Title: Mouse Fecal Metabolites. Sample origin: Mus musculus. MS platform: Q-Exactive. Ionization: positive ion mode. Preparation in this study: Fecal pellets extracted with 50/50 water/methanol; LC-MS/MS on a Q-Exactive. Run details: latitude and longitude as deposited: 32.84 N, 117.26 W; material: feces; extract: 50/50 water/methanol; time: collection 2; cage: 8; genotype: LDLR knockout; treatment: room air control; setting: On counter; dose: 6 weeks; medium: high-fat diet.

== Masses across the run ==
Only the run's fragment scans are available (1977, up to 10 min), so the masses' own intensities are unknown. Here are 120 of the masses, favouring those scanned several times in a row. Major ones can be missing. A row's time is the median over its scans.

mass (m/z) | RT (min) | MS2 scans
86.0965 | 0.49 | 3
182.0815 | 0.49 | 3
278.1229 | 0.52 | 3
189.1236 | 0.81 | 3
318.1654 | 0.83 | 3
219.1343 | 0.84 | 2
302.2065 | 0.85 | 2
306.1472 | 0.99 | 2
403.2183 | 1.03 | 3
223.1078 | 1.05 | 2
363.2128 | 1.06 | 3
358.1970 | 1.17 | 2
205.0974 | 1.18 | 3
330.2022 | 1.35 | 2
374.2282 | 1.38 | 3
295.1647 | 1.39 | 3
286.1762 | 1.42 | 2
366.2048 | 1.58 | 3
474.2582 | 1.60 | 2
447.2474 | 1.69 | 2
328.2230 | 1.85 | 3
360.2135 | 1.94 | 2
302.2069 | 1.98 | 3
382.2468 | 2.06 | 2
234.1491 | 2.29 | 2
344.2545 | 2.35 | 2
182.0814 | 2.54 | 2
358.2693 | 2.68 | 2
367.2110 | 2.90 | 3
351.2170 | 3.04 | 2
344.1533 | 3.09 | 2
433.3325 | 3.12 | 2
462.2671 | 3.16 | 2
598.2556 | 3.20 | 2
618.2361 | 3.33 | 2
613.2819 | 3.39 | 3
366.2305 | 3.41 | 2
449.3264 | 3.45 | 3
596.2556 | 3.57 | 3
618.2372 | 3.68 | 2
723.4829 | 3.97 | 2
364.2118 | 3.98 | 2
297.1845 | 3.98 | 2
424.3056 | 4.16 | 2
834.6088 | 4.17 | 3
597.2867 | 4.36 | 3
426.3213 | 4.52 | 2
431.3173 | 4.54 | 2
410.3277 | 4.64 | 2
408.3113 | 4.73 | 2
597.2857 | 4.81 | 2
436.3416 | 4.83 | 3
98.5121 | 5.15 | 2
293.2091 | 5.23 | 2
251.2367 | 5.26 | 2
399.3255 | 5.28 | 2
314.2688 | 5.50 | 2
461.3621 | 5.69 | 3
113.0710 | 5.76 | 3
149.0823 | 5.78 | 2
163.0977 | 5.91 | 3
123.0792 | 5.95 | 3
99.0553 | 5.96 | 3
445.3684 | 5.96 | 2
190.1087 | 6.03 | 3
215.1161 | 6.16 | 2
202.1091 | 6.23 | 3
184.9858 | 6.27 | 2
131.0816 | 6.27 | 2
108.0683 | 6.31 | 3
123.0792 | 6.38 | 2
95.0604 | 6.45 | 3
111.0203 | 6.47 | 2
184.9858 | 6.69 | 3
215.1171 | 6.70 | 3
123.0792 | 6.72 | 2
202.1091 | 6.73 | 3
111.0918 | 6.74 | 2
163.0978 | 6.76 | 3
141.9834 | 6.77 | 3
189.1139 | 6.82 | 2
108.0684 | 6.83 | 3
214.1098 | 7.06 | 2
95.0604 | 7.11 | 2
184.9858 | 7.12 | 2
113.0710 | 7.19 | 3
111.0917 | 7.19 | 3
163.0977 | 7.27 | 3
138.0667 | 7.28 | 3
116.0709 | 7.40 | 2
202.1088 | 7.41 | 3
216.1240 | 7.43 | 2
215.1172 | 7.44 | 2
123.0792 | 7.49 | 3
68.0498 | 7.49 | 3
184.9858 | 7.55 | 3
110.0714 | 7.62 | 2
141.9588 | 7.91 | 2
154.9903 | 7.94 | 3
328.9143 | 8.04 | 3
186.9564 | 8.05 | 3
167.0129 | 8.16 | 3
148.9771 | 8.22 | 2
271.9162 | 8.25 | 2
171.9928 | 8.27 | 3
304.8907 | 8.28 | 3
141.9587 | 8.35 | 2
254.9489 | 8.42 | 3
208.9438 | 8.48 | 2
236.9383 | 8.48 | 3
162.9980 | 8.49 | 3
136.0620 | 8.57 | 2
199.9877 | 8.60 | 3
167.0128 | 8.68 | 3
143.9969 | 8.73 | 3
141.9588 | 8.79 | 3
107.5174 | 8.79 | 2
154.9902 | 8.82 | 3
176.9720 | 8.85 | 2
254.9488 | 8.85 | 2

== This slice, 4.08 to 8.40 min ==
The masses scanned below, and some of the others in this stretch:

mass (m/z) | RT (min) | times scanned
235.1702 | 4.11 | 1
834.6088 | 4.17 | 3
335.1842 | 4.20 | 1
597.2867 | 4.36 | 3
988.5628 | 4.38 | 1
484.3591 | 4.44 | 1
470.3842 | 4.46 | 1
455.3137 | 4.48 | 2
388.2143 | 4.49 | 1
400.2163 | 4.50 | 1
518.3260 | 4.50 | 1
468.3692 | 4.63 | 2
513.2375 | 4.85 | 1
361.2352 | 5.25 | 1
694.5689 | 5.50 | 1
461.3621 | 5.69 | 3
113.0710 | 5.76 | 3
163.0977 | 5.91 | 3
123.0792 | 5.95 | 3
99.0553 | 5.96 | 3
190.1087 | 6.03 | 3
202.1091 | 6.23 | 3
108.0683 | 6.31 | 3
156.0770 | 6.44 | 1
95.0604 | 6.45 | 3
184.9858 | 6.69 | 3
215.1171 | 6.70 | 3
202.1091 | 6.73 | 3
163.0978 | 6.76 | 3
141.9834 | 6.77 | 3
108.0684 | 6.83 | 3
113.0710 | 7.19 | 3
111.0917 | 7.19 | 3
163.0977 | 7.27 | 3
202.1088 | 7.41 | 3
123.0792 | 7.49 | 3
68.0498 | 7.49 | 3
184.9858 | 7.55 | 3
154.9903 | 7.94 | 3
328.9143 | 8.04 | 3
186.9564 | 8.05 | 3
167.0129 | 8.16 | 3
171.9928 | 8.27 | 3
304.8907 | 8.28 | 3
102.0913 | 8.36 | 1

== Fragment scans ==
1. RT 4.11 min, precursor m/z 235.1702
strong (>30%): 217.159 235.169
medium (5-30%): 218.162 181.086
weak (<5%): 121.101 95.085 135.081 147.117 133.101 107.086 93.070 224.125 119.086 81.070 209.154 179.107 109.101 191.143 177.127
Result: Tentatively Valerenic acid, CC(=CC1CCC(C)C2CCC(C)=C12)C(=O)O or a related isomer (C15H22O2, [M+H]+). (p = 0.57).
Assigned peaks:
m/z 235.169 precursor
m/z 217.159 C15H21O+ loss of H2O
m/z 121.101 C9H13+ loss of C6H10O2
Structure candidates for C15H22O2 [M+H]+, most likely first:
Valerenic acid, CC(=CC1CCC(C)C2CCC(C)=C12)C(=O)O: 37%
not listed: 63%

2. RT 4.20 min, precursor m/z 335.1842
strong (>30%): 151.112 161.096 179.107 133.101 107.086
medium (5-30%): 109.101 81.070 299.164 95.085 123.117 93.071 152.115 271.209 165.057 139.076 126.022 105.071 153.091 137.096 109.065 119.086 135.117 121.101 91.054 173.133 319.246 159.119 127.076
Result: Ion formula C19H27O5+; adduct and structure open. (p = 0.99).
Assigned peaks:
m/z 299.164 C19H23O3+ loss of 2 H2O
m/z 179.107 C11H15O2+ loss of C8H12O3
m/z 173.133 C13H17+ loss of C6H10O5
m/z 161.096 C11H13O+ loss of C8H14O4
m/z 153.091 C9H13O2+ loss of C10H14O3
m/z 151.112 C10H15O+ loss of C9H12O4
m/z 139.076 C8H11O2+ loss of C11H16O3
m/z 137.096 C9H13O+ loss of C10H14O4
m/z 135.117 C10H15+
m/z 133.101 C10H13+
m/z 127.076 C7H11O2+
m/z 123.117 C9H15+
m/z 121.101 C9H13+
m/z 119.086 C9H11+
m/z 109.101 C8H13+
m/z 109.065 C7H9O+
m/z 107.086 C8H11+
m/z 95.085 C7H11+
m/z 93.071 C7H9+
m/z 91.054 C7H7+
m/z 81.070 C6H9+

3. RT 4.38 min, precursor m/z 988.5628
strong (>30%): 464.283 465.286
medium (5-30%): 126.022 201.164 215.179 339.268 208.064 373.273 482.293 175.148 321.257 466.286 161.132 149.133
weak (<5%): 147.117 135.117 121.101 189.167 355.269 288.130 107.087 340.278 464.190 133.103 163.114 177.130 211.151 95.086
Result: Best ion formula, uncertain: C53H82NO16+. (p = 0.53).
Assigned peaks:
m/z 464.283 C22H42NO9+
m/z 373.273 C24H37O3+
m/z 339.268 C24H35O+
m/z 321.257 C24H33+
m/z 215.179 C16H23+
m/z 201.164 C15H21+
m/z 175.148 C13H19+
m/z 161.132 C12H17+
m/z 149.133 C11H17+
m/z 147.117 C11H15+
m/z 135.117 C10H15+

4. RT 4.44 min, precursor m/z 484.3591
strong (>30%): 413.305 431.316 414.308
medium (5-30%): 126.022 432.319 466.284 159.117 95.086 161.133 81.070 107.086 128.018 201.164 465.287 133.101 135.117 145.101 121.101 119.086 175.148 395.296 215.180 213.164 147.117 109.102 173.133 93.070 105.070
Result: Ion C26H50N3O3S+; neutral C26H46N2O3S, RDBE 5; structure open.
Assigned peaks:
m/z 395.296 C22H41N3OS+•
m/z 215.180 C16H23+
m/z 213.164 C16H21+
m/z 201.164 C15H21+
m/z 175.148 C13H19+
m/z 173.133 C13H17+
m/z 161.133 C12H17+
m/z 159.117 C12H15+
m/z 147.117 C11H15+
m/z 145.101 C11H13+
m/z 135.117 C10H15+
m/z 133.101 C10H13+
m/z 126.022 C2H8NO3S+
m/z 121.101 C9H13+
m/z 119.086 C9H11+
m/z 107.086 C8H11+
m/z 105.070 C8H9+
m/z 95.086 C7H11+
m/z 93.070 C7H9+
m/z 81.070 C6H9+

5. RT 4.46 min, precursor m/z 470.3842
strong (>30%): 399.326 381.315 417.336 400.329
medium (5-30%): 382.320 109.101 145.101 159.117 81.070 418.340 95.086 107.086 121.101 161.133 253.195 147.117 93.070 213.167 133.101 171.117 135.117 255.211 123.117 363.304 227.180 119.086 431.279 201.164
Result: Ion C27H52NO5+, likely [M+NH4]+ of C27H48O5; structure open. (p = 0.98). Likely class: Steroids and steroid derivatives.
Assigned peaks:
m/z 417.336 C27H45O3+ loss of 2 H2O + NH3
m/z 399.326 C27H43O2+
m/z 381.315 C27H41O+
m/z 255.211 C19H27+
m/z 253.195 C19H25+
m/z 227.180 C17H23+
m/z 201.164 C15H21+
m/z 171.117 C13H15+
m/z 161.133 C12H17+
m/z 159.117 C12H15+
m/z 147.117 C11H15+
m/z 145.101 C11H13+
m/z 135.117 C10H15+
m/z 133.101 C10H13+
m/z 123.117 C9H15+
m/z 121.101 C9H13+
m/z 119.086 C9H11+
m/z 109.101 C8H13+
m/z 107.086 C8H11+
m/z 95.086 C7H11+
m/z 93.070 C7H9+
m/z 81.070 C6H9+
Structure candidates for C27H48O5 [M+NH4]+, most likely first:
5beta-Bufol, CC(CCCC(C)(O)CO)C1CCC2C3C(O)CC4CC(O)CCC4(C)C3CC(O)C12C: 14%
5b-Cholestane-3a,7a,12a,24,25-pentol, CC(CCC(O)C(C)(C)O)C1CCC2C3C(O)CC4CC(O)CCC4(C)C3CC(O)C12C: 8%
5b-Cholestane-3a,7a,12a,23R,25-pentol, CC(CC(O)CC(C)(C)O)C1CCC2C3C(O)CC4CC(O)CCC4(C)C3CC(O)C12C: 5%
5beta-cholestane-3alpha,7alpha,12alpha,24,26-pentol, CC(CO)C(O)CCC(C)C1CCC2C3C(O)CC4CC(O)CCC4(C)C3CC(O)C12C: 4%
not listed: 69%

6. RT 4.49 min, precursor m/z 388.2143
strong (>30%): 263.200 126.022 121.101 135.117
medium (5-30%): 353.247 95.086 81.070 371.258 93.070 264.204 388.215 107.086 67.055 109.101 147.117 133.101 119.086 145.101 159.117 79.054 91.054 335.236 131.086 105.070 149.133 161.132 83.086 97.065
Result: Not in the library, but it fragments like FA 18:3 amide of taurine offset by +1.9793 = +O -CH2. That gives C19H33NO5S ([M+H]+). The formula is firmer than the structure.
Assigned peaks:
m/z 388.215 precursor
m/z 263.200 C17H27O2+ loss of C2H7NO3S
m/z 161.132 C12H17+
m/z 159.117 C12H15+
m/z 149.133 C11H17+
m/z 147.117 C11H15+
m/z 145.101 C11H13+
m/z 135.117 C10H15+
m/z 133.101 C10H13+
m/z 131.086 C10H11+
m/z 126.022 C2H8NO3S+
m/z 121.101 C9H13+
m/z 119.086 C9H11+
m/z 109.101 C8H13+
m/z 107.086 C8H11+
m/z 105.070 C8H9+
m/z 97.065 C6H9O+
m/z 95.086 C7H11+
m/z 93.070 C7H9+
m/z 91.054 C7H7+
m/z 83.086 C6H11+
m/z 81.070 C6H9+
m/z 79.054 C6H7+

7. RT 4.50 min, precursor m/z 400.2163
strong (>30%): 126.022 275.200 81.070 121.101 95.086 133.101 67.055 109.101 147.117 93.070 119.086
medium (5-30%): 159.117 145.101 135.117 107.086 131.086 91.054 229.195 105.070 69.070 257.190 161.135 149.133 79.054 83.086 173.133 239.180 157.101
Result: Formula C20H33NO5S ([M+H]+), rings plus double bonds: 5. No structure assigned.
Assigned peaks:
m/z 275.200 C18H27O2+ loss of C2H7NO3S
m/z 257.190 C18H25O+
m/z 239.180 C18H23+
m/z 229.195 C17H25+ loss of C3H9NO5S
m/z 173.133 C13H17+
m/z 159.117 C12H15+
m/z 157.101 C12H13+
m/z 149.133 C11H17+
m/z 147.117 C11H15+
m/z 145.101 C11H13+
m/z 135.117 C10H15+
m/z 133.101 C10H13+
m/z 131.086 C10H11+
m/z 126.022 C2H8NO3S+
m/z 121.101 C9H13+
m/z 119.086 C9H11+
m/z 109.101 C8H13+
m/z 107.086 C8H11+
m/z 105.070 C8H9+
m/z 95.086 C7H11+
m/z 93.070 C7H9+
m/z 91.054 C7H7+
m/z 83.086 C6H11+
m/z 81.070 C6H9+
m/z 79.054 C6H7+
m/z 69.070 C5H9+
m/z 67.055 C5H7+

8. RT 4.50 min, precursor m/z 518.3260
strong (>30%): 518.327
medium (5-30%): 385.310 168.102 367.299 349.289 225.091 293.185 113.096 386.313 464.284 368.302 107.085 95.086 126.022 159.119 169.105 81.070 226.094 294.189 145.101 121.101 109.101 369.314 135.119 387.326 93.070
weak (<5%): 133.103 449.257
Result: Best ion formula, uncertain: C30H48NO4S+. A better scan would help confirm this. (p = 0.68).
Assigned peaks:
m/z 518.327 precursor
m/z 464.284 C26H42NO4S+ loss of C4H6
m/z 449.257 C25H39NO4S+•
m/z 387.326 C26H43O2+ loss of C4H5NO2S
m/z 385.310 C26H41O2+ loss of C4H7NO2S
m/z 369.314 C26H41O+ loss of C4H7NO3S
m/z 367.299 C26H39O+ loss of C4H9NO3S
m/z 349.289 C26H37+ loss of C4H11NO4S
m/z 294.189 C17H28NOS+
m/z 225.091 C15H13O2+
m/z 168.102 C9H14NO2+
m/z 145.101 C11H13+
m/z 126.022 C2H8NO3S+
m/z 121.101 C9H13+
m/z 113.096 C7H13O+
m/z 109.101 C8H13+
m/z 107.085 C8H11+
m/z 95.086 C7H11+
m/z 93.070 C7H9+
m/z 81.070 C6H9+

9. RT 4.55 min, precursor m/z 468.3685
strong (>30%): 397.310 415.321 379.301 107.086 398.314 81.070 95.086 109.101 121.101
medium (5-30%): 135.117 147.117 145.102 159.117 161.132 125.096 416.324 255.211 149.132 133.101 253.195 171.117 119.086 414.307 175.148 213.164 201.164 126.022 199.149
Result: Ion C27H50NO5+, likely [M+NH4]+ of C27H46O5; structure open. (p = 0.93). Likely class: Steroids and steroid derivatives.
Assigned peaks:
m/z 415.321 C27H43O3+ loss of 2 H2O + NH3
m/z 397.310 C27H41O2+
m/z 379.301 C27H39O+
m/z 255.211 C19H27+
m/z 253.195 C19H25+
m/z 213.164 C16H21+
m/z 201.164 C15H21+
m/z 199.149 C15H19+
m/z 175.148 C13H19+
m/z 171.117 C13H15+
m/z 161.132 C12H17+
m/z 159.117 C12H15+
m/z 149.132 C11H17+
m/z 147.117 C11H15+
m/z 145.102 C11H13+
m/z 135.117 C10H15+
m/z 133.101 C10H13+
m/z 125.096 C8H13O+
m/z 121.101 C9H13+
m/z 119.086 C9H11+
m/z 109.101 C8H13+
m/z 107.086 C8H11+
m/z 95.086 C7H11+
m/z 81.070 C6H9+

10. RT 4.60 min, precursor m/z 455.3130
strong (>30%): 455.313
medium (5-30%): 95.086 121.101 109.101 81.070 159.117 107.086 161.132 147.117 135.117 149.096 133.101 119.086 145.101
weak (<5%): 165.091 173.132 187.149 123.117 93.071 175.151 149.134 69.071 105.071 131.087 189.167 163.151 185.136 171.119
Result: Level 3: related to the [M+H-H2O]+ ion of enoxolone, CC1(C(=O)O)CCC2(C)CCC3(C)C(=CC(=O)C4C5(C)CCC(O)C(C)(C)C5CCC43C)C2C1, with +O -CH2 (+1.9793 Da). That gives C29H43O4+. The link is tentative.
Assigned peaks:
m/z 455.313 precursor
m/z 187.149 C14H19+
m/z 173.132 C13H17+
m/z 165.091 C10H13O2+
m/z 161.132 C12H17+
m/z 159.117 C12H15+
m/z 149.096 C10H13O+
m/z 147.117 C11H15+
m/z 145.101 C11H13+
m/z 135.117 C10H15+
m/z 133.101 C10H13+
m/z 123.117 C9H15+
m/z 121.101 C9H13+
m/z 119.086 C9H11+
m/z 109.101 C8H13+
m/z 107.086 C8H11+
m/z 95.086 C7H11+
m/z 93.071 C7H9+
m/z 81.070 C6H9+
m/z 69.071 C5H9+

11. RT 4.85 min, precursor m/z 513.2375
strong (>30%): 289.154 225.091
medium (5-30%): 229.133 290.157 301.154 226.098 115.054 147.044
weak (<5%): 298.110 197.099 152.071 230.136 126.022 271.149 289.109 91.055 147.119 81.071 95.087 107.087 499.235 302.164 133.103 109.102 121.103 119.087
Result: Best ion formula, uncertain: C24H43KO7P+. This ion alone may not settle the call.

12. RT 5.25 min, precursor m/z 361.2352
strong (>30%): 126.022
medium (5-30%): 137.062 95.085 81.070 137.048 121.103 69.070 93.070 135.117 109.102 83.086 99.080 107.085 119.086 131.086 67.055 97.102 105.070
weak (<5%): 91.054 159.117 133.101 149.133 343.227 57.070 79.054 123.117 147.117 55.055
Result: Best ion formula, uncertain: C20H34NaO4+. A better scan would help confirm this. Much of the strong signal is not assigned to this ion.

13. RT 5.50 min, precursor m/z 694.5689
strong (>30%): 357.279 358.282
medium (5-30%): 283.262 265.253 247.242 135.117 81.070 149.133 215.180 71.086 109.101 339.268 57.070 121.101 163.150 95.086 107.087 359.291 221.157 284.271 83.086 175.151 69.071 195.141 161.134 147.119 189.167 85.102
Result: By mass alone: 149.133 C11H17+, 135.117 C10H15+, 121.101 C9H13+, 109.101 C8H13+, 107.087 C8H11+, 95.086 C7H11+, 85.102 C6H13+, 83.086 C6H11+, 81.070 C6H9+, 71.086 C5H11+, 69.071 C5H9+, 57.070 C4H9+.

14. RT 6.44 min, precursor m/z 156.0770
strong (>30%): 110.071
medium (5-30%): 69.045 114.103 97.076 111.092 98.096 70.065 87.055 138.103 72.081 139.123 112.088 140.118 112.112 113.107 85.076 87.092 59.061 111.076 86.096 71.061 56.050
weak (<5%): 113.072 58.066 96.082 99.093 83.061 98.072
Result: [M+H]+ of C6H9N3O2; best candidate, uncertain: histidine, NC(Cc1c[nH]cn1)C(=O)O. (p = 0.63).
Assigned peaks:
m/z 110.071 C5H8N3+ loss of CH2O2
m/z 97.076 C5H9N2+ loss of CHNO2
m/z 87.055 C3H7N2O+ loss of C3H3NO
m/z 85.076 C4H9N2+ loss of C2HNO2
m/z 83.061 C4H7N2+ loss of C2H3NO2
m/z 72.081 C4H10N+ loss of C2N2O2
m/z 71.061 C3H7N2+ loss of C3H3NO2
m/z 70.065 C4H8N+ loss of C2H2N2O2
m/z 69.045 C3H5N2+ loss of C3H5NO2
m/z 59.061 C2H7N2+ loss of C4H3NO2
m/z 58.066 C3H8N+ loss of C3H2N2O2
m/z 56.050 C3H6N+ loss of C3H4N2O2
Structure candidates for C6H9N3O2 [M+H]+, most likely first:
histidine, NC(Cc1c[nH]cn1)C(=O)O: 63%
not listed: 37%

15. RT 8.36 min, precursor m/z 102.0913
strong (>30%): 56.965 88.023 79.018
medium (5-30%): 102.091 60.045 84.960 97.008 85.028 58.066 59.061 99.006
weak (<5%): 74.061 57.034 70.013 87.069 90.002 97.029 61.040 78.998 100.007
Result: Best ion formula, uncertain: C5H12NO+. Much of the strong signal is not assigned to this ion.

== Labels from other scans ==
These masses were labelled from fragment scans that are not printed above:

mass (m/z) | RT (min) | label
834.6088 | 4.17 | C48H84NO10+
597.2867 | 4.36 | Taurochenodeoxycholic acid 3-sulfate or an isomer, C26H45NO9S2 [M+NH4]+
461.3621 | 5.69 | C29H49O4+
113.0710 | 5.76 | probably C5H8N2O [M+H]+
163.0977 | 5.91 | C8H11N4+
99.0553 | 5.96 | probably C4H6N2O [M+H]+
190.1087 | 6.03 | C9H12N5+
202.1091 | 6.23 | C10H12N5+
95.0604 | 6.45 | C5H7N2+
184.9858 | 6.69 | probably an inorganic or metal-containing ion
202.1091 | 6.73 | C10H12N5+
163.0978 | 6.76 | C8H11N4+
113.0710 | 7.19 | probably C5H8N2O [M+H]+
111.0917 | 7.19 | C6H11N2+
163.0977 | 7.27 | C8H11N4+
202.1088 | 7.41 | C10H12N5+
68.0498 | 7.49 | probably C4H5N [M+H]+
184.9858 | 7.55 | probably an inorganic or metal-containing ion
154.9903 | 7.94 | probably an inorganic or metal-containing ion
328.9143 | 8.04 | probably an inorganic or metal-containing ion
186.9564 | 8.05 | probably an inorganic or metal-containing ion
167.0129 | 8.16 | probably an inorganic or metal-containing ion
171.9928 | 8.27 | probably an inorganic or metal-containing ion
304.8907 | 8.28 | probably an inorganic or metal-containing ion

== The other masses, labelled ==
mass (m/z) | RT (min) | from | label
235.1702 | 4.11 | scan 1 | tentatively Valerenic acid or an isomer, C15H22O2 [M+H]+
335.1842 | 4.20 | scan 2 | C19H27O5+
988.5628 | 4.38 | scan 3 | tentatively C53H82NO16+
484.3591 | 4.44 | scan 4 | C26H50N3O3S+
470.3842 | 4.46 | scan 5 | probably C27H48O5 [M+NH4]+
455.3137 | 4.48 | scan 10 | C29H43O4+
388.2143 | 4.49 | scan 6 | probably C19H33NO5S [M+H]+
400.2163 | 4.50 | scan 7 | probably C20H33NO5S [M+H]+
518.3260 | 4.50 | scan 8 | tentatively C30H48NO4S+
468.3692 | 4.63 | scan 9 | probably C27H46O5 [M+NH4]+
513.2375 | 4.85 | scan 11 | tentatively C24H43KO7P+
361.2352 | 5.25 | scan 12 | tentatively C20H34NaO4+ (the spectrum may be mixed)
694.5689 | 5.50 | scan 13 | unknown
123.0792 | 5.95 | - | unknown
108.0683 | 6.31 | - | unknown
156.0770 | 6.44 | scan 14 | tentatively histidine, C6H9N3O2 [M+H]+
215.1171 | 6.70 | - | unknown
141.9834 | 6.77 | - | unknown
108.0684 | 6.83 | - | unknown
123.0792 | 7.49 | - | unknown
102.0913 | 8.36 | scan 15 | tentatively C5H12NO+ (the spectrum may be mixed)